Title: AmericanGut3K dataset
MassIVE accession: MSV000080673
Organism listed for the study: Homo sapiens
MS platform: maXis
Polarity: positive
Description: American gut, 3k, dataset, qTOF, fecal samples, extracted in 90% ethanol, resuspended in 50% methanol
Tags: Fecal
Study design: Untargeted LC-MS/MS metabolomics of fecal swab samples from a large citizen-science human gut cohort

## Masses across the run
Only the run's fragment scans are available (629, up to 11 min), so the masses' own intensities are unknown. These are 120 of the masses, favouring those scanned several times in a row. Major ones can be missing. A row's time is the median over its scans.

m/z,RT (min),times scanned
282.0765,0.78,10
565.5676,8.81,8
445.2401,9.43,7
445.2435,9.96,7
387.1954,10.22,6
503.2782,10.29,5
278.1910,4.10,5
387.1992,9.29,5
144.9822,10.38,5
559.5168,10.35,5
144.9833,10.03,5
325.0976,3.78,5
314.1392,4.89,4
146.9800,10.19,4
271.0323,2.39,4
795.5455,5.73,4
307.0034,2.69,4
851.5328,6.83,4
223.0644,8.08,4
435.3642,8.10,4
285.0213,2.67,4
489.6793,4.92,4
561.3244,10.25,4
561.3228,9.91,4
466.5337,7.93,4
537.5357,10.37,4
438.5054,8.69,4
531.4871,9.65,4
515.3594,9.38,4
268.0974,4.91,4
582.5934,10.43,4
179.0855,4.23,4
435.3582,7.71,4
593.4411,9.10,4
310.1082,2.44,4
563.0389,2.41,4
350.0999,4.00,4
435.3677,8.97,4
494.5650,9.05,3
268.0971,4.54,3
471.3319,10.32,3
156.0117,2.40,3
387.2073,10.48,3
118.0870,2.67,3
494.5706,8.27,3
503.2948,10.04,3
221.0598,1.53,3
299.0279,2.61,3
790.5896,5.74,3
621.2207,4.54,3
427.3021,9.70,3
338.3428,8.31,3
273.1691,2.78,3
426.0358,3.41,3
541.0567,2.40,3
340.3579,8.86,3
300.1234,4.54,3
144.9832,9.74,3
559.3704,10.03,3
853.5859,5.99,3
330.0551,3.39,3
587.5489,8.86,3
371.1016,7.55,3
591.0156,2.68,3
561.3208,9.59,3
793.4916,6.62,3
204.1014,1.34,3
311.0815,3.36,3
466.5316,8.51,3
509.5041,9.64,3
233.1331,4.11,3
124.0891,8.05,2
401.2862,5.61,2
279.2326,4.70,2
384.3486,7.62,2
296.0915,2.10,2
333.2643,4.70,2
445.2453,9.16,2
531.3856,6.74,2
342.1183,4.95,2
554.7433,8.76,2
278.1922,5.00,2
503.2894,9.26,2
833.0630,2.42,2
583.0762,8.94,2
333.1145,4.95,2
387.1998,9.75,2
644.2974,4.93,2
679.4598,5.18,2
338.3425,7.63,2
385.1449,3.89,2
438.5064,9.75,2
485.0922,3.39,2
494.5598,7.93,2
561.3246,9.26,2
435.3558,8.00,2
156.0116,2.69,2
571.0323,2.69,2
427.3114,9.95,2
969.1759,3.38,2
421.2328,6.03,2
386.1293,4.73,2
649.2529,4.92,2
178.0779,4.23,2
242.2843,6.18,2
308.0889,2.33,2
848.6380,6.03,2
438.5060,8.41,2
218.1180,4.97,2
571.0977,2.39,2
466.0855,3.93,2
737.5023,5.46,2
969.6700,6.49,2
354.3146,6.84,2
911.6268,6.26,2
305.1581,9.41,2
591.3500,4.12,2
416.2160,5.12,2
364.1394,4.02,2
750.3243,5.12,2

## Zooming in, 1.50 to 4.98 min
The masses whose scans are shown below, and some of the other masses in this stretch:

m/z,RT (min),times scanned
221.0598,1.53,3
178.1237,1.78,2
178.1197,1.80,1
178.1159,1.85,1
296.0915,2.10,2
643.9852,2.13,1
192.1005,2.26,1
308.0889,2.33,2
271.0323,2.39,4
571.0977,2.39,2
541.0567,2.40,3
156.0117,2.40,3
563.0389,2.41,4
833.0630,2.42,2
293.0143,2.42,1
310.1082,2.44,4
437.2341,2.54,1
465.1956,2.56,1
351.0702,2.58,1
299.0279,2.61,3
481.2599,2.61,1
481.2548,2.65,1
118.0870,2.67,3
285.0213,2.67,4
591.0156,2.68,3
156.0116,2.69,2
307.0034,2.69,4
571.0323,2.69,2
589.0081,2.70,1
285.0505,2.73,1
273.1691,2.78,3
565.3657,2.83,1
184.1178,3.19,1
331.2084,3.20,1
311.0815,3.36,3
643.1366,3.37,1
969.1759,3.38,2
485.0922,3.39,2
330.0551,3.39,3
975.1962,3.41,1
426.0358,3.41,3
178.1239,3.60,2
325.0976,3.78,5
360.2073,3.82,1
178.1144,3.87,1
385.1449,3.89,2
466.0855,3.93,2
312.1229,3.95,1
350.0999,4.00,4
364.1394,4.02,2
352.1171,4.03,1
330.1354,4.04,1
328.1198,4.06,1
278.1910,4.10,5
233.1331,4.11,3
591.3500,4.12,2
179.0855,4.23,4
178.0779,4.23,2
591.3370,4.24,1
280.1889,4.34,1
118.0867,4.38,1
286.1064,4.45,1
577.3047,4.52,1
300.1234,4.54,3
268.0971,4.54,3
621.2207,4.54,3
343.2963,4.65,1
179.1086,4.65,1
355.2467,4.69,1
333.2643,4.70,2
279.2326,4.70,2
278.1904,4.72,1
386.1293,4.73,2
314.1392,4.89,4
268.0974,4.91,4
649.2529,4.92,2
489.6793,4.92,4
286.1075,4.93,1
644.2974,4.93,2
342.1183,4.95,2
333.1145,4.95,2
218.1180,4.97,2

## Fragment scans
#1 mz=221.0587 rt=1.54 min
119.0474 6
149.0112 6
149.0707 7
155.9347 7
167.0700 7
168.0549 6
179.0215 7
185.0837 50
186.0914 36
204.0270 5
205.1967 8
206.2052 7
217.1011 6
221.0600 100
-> Ion formula C10H10ClN4+; adduct and structure open. A better scan would help confirm this.

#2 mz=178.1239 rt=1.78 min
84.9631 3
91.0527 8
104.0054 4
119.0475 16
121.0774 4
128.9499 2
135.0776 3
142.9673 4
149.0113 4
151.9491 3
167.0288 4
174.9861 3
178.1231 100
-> Ion formula C11H16NO+; adduct and structure open. A better scan would help confirm this.

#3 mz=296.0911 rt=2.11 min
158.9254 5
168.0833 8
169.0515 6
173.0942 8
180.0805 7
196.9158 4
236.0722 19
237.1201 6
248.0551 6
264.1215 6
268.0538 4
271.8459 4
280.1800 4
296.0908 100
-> Best ion formula, uncertain: C17H14NO4+.

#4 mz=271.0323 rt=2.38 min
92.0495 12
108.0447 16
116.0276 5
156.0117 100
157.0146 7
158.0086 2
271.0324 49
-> Fragments: 156.0117 C6H6NO2S+, 108.0447 C6H6NO+. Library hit: sulfamethizole; C9H10N4O2S2; [M+H]+; Cc1nnc(NS(=O)(=O)c2ccc(N)cc2)s1.

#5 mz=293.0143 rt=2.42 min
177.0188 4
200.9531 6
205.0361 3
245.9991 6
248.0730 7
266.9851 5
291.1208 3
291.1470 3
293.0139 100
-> Elutes with scan 4, and together they fit one molecule, C9H10N4O2S2, as [M+H]+ there and [M+Na]+ here. The ion is then C9H10N4NaO2S2+.

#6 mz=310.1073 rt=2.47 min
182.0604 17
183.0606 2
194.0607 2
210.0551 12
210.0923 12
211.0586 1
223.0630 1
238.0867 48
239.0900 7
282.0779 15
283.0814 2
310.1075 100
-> Peaks explained: 238.0867 C15H12NO2+, 210.0551 C13H8NO2+, 182.0604 C12H8NO+. Best ion formula, uncertain: C18H16NO4+.

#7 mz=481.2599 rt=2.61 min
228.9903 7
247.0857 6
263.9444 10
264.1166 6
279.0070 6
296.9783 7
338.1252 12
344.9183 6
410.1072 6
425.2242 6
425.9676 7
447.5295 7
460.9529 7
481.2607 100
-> Best ion formula, uncertain: C20H42NaO11+. This ion alone may not settle the call.

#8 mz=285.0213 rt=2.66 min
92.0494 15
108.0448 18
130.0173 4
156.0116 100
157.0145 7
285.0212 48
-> Assigned ions: 156.0116 C6H6NO2S+, 108.0448 C6H6NO+, 92.0494 C6H6N+. Neutral formula C10H9ClN4O2S ([M+H]+); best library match Sulfachloropyridazine, SMILES Nc1ccc(S(=O)(=O)Nc2ccc(Cl)nn2)cc1. The isomer Sulfaclozine (Nc1ccc(S(=O)(=O)Nc2cncc(Cl)n2)cc1) fits about as well. Belongs to Benzenoids > Benzene and substituted derivatives.

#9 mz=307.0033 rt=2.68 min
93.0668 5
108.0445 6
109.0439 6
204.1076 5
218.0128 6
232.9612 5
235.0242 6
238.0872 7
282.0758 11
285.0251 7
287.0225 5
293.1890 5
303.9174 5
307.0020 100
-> Appears at about the same time as scan 8, and together they fit one molecule, C10H9ClN4O2S, as [M+H]+ there and [M+Na]+ here. So this ion is probably C10H9ClN4NaO2S+.

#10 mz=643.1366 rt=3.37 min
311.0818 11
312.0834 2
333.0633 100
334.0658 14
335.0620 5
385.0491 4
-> Best ion formula, uncertain: C24H28N8NaO8S2+.

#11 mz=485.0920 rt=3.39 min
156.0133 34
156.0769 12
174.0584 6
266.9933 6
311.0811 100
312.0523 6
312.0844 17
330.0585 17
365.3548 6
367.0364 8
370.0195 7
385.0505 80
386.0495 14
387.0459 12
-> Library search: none. Formula candidates: C14H22N4O13P+, score 0.09.

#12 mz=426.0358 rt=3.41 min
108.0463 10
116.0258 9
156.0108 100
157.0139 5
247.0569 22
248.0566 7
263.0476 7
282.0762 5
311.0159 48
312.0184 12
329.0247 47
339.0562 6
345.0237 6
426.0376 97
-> Best ion formula, uncertain: C15H16N5O4S3+. A better scan would help confirm this.
Possible structures for C15H15N5O4S3 [M+H]+ (probability):
  0.14 Cc1nnc(NS(=O)(=O)c2ccc(NS(=O)(=O)c3ccc(N)cc3)cc2)s1 (in silico)
  0.86 none of these

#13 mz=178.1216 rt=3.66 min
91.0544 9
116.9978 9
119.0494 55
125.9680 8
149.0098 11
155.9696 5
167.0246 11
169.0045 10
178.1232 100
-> Ion formula C11H16NO+; adduct and structure open. A better scan would help confirm this.
Possible structures for C11H16NO [M]+ (probability):
  0.13 trimethyl(phenacyl)azanium, C[N+](C)(C)CC(=O)c1ccccc1
  0.08 trimethyl-(4-methylbenzoyl)azanium, Cc1ccc(C(=O)[N+](C)(C)C)cc1
  0.07 (2-formylphenyl)methyl-trimethylazanium, C[N+](C)(C)Cc1ccccc1C=O
  0.03 [(E)-2-(4-hydroxyphenyl)ethenyl]-trimethylazanium, C[N+](C)(C)C=Cc1ccc(O)cc1
  0.69 none of these

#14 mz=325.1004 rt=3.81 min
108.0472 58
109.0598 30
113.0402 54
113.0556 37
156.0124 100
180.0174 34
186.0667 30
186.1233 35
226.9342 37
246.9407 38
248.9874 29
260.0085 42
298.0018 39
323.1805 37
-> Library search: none. No confident formula.

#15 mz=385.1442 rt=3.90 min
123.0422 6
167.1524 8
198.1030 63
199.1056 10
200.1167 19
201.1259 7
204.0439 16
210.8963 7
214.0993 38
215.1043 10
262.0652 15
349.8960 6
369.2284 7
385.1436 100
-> Fragments: 262.0652 C12H12N3O2S+, 200.1167 C12H14N3+, 198.1030 C12H12N3+. C18H21N6O2S+; most likely C18H20N6O2S as [M+H]+. No structure assigned.
Possible structures for C18H20N6O2S [M+H]+ (probability):
  0.19 Cc1cc(C)nc(Nc2ccc(S(=O)(=O)Nc3nc(C)cc(C)n3)cc2)n1 (in silico)
  0.81 none of these

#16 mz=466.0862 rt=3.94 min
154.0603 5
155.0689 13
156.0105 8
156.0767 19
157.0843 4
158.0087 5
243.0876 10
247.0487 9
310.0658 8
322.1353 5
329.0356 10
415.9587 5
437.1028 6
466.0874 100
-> Best ion formula, uncertain: C18H20N5O6S2+.
Possible structures for C18H19N5O6S2 [M+H]+ (probability):
  0.39 COc1cc(NS(=O)(=O)c2ccc(NS(=O)(=O)c3ccc(N)cc3)cc2)nc(OC)n1
  0.04 COc1ncnc(NS(=O)(=O)c2ccc(NS(=O)(=O)c3ccc(N)cc3)cc2)c1OC
  0.57 none of these

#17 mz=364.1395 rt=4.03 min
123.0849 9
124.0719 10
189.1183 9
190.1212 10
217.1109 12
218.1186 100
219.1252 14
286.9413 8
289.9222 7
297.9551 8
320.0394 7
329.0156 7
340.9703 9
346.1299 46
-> Assigned ions: 346.1299 C18H20NO6+, 190.1212 C12H16NO+. Best ion formula, uncertain: C18H22NO7+.

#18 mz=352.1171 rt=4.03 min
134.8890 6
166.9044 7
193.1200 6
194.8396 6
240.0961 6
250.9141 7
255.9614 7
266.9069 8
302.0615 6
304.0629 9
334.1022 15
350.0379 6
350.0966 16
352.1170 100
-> Best ion formula, uncertain: C20H18NO5+. A better scan would help confirm this.

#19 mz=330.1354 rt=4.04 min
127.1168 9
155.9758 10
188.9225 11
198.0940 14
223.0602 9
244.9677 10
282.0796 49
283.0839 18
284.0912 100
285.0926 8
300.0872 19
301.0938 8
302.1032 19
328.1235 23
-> Best ion formula, uncertain: C18H20NO5+. A better scan would help confirm this.

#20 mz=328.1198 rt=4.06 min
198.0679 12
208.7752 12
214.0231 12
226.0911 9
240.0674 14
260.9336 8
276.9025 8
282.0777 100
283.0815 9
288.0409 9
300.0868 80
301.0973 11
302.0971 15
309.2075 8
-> Best ion formula, uncertain: C18H18NO5+. A better scan would help confirm this.

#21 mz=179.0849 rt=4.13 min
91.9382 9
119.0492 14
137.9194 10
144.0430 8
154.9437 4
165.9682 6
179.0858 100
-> Best ion formula, uncertain: C14H11+. A better scan would help confirm this.

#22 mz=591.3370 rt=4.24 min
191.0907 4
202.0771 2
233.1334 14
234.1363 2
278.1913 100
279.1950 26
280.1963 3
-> Best ion formula, uncertain: C29H51O12+. A better scan would help confirm this. Much of the strong signal is not assigned to this ion.

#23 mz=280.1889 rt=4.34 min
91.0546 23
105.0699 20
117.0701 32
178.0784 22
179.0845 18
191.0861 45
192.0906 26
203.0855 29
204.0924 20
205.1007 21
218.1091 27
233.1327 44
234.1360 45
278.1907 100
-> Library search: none. No confident formula. Low-mass fragments fit 117.0701 C9H9+, 105.0699 C8H9+.

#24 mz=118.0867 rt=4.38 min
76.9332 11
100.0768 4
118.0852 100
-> Best ion formula, uncertain: C5H12NO2+. A better scan would help confirm this.

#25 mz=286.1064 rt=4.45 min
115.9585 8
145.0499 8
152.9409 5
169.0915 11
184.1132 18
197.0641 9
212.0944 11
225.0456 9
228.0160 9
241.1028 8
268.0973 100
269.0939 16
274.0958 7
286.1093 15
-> Assigned ions: 268.0973 C16H14NO3+, 145.0499 C6H9O4+. [M+H]+ of C16H15NO4; best candidate, uncertain: Coumarin 343, O=C(O)c1cc2cc3c4c(c2oc1=O)CCCN4CCC3.
Possible structures for C16H15NO4 [M+H]+ (probability):
  0.55 Coumarin 343, O=C(O)c1cc2cc3c4c(c2oc1=O)CCCN4CCC3
  0.45 none of these

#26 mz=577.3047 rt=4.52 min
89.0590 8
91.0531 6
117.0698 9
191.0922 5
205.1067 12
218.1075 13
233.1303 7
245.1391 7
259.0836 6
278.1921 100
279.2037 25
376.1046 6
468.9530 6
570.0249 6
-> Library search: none. No confident formula. Low-mass fragments fit 117.0698 C9H9+, 89.0590 C4H9O2+.

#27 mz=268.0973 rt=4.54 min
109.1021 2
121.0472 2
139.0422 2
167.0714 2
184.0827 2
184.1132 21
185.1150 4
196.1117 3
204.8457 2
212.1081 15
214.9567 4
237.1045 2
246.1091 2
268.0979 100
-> Ion formula C16H14NO3+; adduct and structure open. A better scan would help confirm this.

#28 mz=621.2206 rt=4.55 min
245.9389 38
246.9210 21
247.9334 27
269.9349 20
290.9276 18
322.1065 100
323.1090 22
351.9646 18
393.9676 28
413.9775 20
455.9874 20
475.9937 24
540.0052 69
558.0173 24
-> Best ion formula, uncertain: C34H34N2NaO8+. A better scan would help confirm this. Much of the strong signal is not assigned to this ion.

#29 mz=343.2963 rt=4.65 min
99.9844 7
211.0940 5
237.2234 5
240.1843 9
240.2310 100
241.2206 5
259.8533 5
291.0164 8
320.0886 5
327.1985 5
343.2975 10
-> Best ion formula, uncertain: C19H39N2O3+. Class: Carboxylic acids and derivatives.

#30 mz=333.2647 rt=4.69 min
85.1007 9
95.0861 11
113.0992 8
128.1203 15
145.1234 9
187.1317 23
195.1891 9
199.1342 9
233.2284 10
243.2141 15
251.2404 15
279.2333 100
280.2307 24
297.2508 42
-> Best ion formula, uncertain: C18H37O5+. A better scan would help confirm this.

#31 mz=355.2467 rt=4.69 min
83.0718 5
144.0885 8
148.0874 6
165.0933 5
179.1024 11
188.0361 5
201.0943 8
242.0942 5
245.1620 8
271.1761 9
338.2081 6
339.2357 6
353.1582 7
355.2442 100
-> Best ion formula, uncertain: C18H36NaO5+. This ion alone may not settle the call.

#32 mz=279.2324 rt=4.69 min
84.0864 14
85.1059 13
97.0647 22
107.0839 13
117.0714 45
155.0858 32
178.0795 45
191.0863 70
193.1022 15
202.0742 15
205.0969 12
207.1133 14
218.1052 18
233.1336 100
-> Best ion formula, uncertain: C18H31O2+. May be an in-source fragment.

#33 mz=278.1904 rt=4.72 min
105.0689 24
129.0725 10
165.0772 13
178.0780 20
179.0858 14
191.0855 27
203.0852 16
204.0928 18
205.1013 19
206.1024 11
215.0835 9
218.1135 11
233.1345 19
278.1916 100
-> Ion formula C20H24N+; adduct and structure open.

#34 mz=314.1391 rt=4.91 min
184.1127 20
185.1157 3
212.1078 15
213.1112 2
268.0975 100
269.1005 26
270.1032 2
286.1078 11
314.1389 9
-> [M+H]+ of C18H19NO4, probably Coumarin 314, CCOC(=O)c1cc2cc3c4c(c2oc1=O)CCCN4CCC3. Class: Coumarins and derivatives.
Possible structures for C18H19NO4 [M+H]+ (probability):
  0.89 Coumarin 314, CCOC(=O)c1cc2cc3c4c(c2oc1=O)CCCN4CCC3
  0.11 none of these

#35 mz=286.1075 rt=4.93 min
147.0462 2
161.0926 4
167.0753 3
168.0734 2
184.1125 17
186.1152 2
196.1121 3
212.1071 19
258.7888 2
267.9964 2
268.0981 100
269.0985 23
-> Best ion formula, uncertain: C16H16NO4+. This ion alone may not settle the call.

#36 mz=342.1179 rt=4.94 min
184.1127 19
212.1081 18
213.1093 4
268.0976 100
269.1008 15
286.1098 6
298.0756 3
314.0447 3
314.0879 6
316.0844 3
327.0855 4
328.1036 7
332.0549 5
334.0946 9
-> Likely metal adduct ion.

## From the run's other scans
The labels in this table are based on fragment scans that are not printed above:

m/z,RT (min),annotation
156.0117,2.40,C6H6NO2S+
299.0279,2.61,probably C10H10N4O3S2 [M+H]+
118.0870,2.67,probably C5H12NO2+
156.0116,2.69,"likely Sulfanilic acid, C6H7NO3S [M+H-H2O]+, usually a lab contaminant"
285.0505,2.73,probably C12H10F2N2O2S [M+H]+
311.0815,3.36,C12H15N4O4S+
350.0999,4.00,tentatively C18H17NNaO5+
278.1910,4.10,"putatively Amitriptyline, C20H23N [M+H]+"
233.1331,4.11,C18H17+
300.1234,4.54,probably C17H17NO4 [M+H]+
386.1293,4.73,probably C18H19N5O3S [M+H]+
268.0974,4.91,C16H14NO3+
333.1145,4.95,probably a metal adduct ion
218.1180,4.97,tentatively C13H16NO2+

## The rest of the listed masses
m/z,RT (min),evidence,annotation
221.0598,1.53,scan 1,probably C10H10ClN4+
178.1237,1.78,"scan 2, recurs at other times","probably C11H16NO+ (perhaps background, or a peak's tail)"
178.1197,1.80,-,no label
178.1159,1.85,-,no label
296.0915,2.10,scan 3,tentatively C17H14NO4+
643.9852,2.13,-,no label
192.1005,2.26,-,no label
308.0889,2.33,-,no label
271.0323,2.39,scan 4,"putatively sulfamethizole, C9H10N4O2S2 [M+H]+, often an added standard"
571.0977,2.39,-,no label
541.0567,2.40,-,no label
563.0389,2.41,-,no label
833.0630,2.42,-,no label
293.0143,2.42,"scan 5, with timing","probably [M+Na]+ of the molecule that gives 271.0323 (putatively sulfamethizole), often an added standard"
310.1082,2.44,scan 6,tentatively C18H16NO4+
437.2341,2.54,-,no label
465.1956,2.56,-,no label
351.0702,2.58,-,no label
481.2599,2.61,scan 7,tentatively C20H42NaO11+
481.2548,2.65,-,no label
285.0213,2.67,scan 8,"putatively Sulfachloropyridazine or an isomer, C10H9ClN4O2S [M+H]+, often an added standard"
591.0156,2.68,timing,"probably [2M+Na]+ of the molecule that gives 285.0213 (putatively Sulfachloropyridazine or an isomer), often an added standard"
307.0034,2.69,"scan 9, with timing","probably [M+Na]+ of the molecule that gives 285.0213 (putatively Sulfachloropyridazine or an isomer), often an added standard"
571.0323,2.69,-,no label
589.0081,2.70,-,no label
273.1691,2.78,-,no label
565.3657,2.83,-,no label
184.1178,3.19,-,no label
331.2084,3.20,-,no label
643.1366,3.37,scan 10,tentatively C24H28N8NaO8S2+
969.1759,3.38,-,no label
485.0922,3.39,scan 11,no label
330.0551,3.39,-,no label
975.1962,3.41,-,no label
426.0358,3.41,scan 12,tentatively C15H16N5O4S3+
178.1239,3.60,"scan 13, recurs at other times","probably C11H16NO+ (perhaps background, or a peak's tail)"
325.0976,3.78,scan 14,no label
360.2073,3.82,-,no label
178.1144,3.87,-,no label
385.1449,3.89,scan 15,probably C18H20N6O2S [M+H]+
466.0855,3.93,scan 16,tentatively C18H20N5O6S2+
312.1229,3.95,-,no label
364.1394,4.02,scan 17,tentatively C18H22NO7+
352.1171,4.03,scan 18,tentatively C20H18NO5+
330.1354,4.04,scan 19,tentatively C18H20NO5+
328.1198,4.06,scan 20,tentatively C18H18NO5+
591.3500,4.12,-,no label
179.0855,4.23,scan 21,tentatively C14H11+
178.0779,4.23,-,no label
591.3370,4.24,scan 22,tentatively C29H51O12+ (the spectrum may be mixed)
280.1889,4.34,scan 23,no label
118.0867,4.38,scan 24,tentatively C5H12NO2+
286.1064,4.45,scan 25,"tentatively Coumarin 343, C16H15NO4 [M+H]+, usually a lab contaminant"
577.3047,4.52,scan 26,no label
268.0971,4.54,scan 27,probably C16H14NO3+
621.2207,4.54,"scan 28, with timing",probably [2M+Na]+ of the molecule that gives 300.1234 (C17H17NO4)
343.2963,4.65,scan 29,tentatively C19H39N2O3+
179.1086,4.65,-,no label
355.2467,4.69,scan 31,tentatively C18H36NaO5+
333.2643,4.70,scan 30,tentatively C18H37O5+
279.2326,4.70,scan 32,tentatively C18H31O2+
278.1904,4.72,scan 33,probably C20H24N+
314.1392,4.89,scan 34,"likely Coumarin 314, C18H19NO4 [M+H]+, usually a lab contaminant"
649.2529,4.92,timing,"probably [2M+Na]+ of the molecule that gives 314.1392 (likely Coumarin 314), usually a lab contaminant"
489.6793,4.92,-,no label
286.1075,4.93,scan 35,tentatively C16H16NO4+
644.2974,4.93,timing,"probably [2M+NH4]+ of the molecule that gives 314.1392 (likely Coumarin 314), usually a lab contaminant"
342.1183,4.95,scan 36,probably a metal adduct ion

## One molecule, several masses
- At 2.39 min, 2 masses probably come from one molecule, putatively sulfamethizole (C9H10N4O2S2), often an added standard: 271.0323 [M+H]+ and 293.0143 [M+Na]+.
- At 2.67 min, 3 masses probably come from one molecule, putatively Sulfachloropyridazine or an isomer (C10H9ClN4O2S), often an added standard: 285.0213 [M+H]+, 307.0034 [M+Na]+ and 591.0156 [2M+Na]+.
- At 4.54 min, 2 masses probably come from one molecule, C17H17NO4: 300.1234 [M+H]+ and 621.2207 [2M+Na]+.
- At 4.89 min, 3 masses probably come from one molecule, likely Coumarin 314 (C18H19NO4), usually a lab contaminant: 314.1392 [M+H]+, 649.2529 [2M+Na]+ and 644.2974 [2M+NH4]+.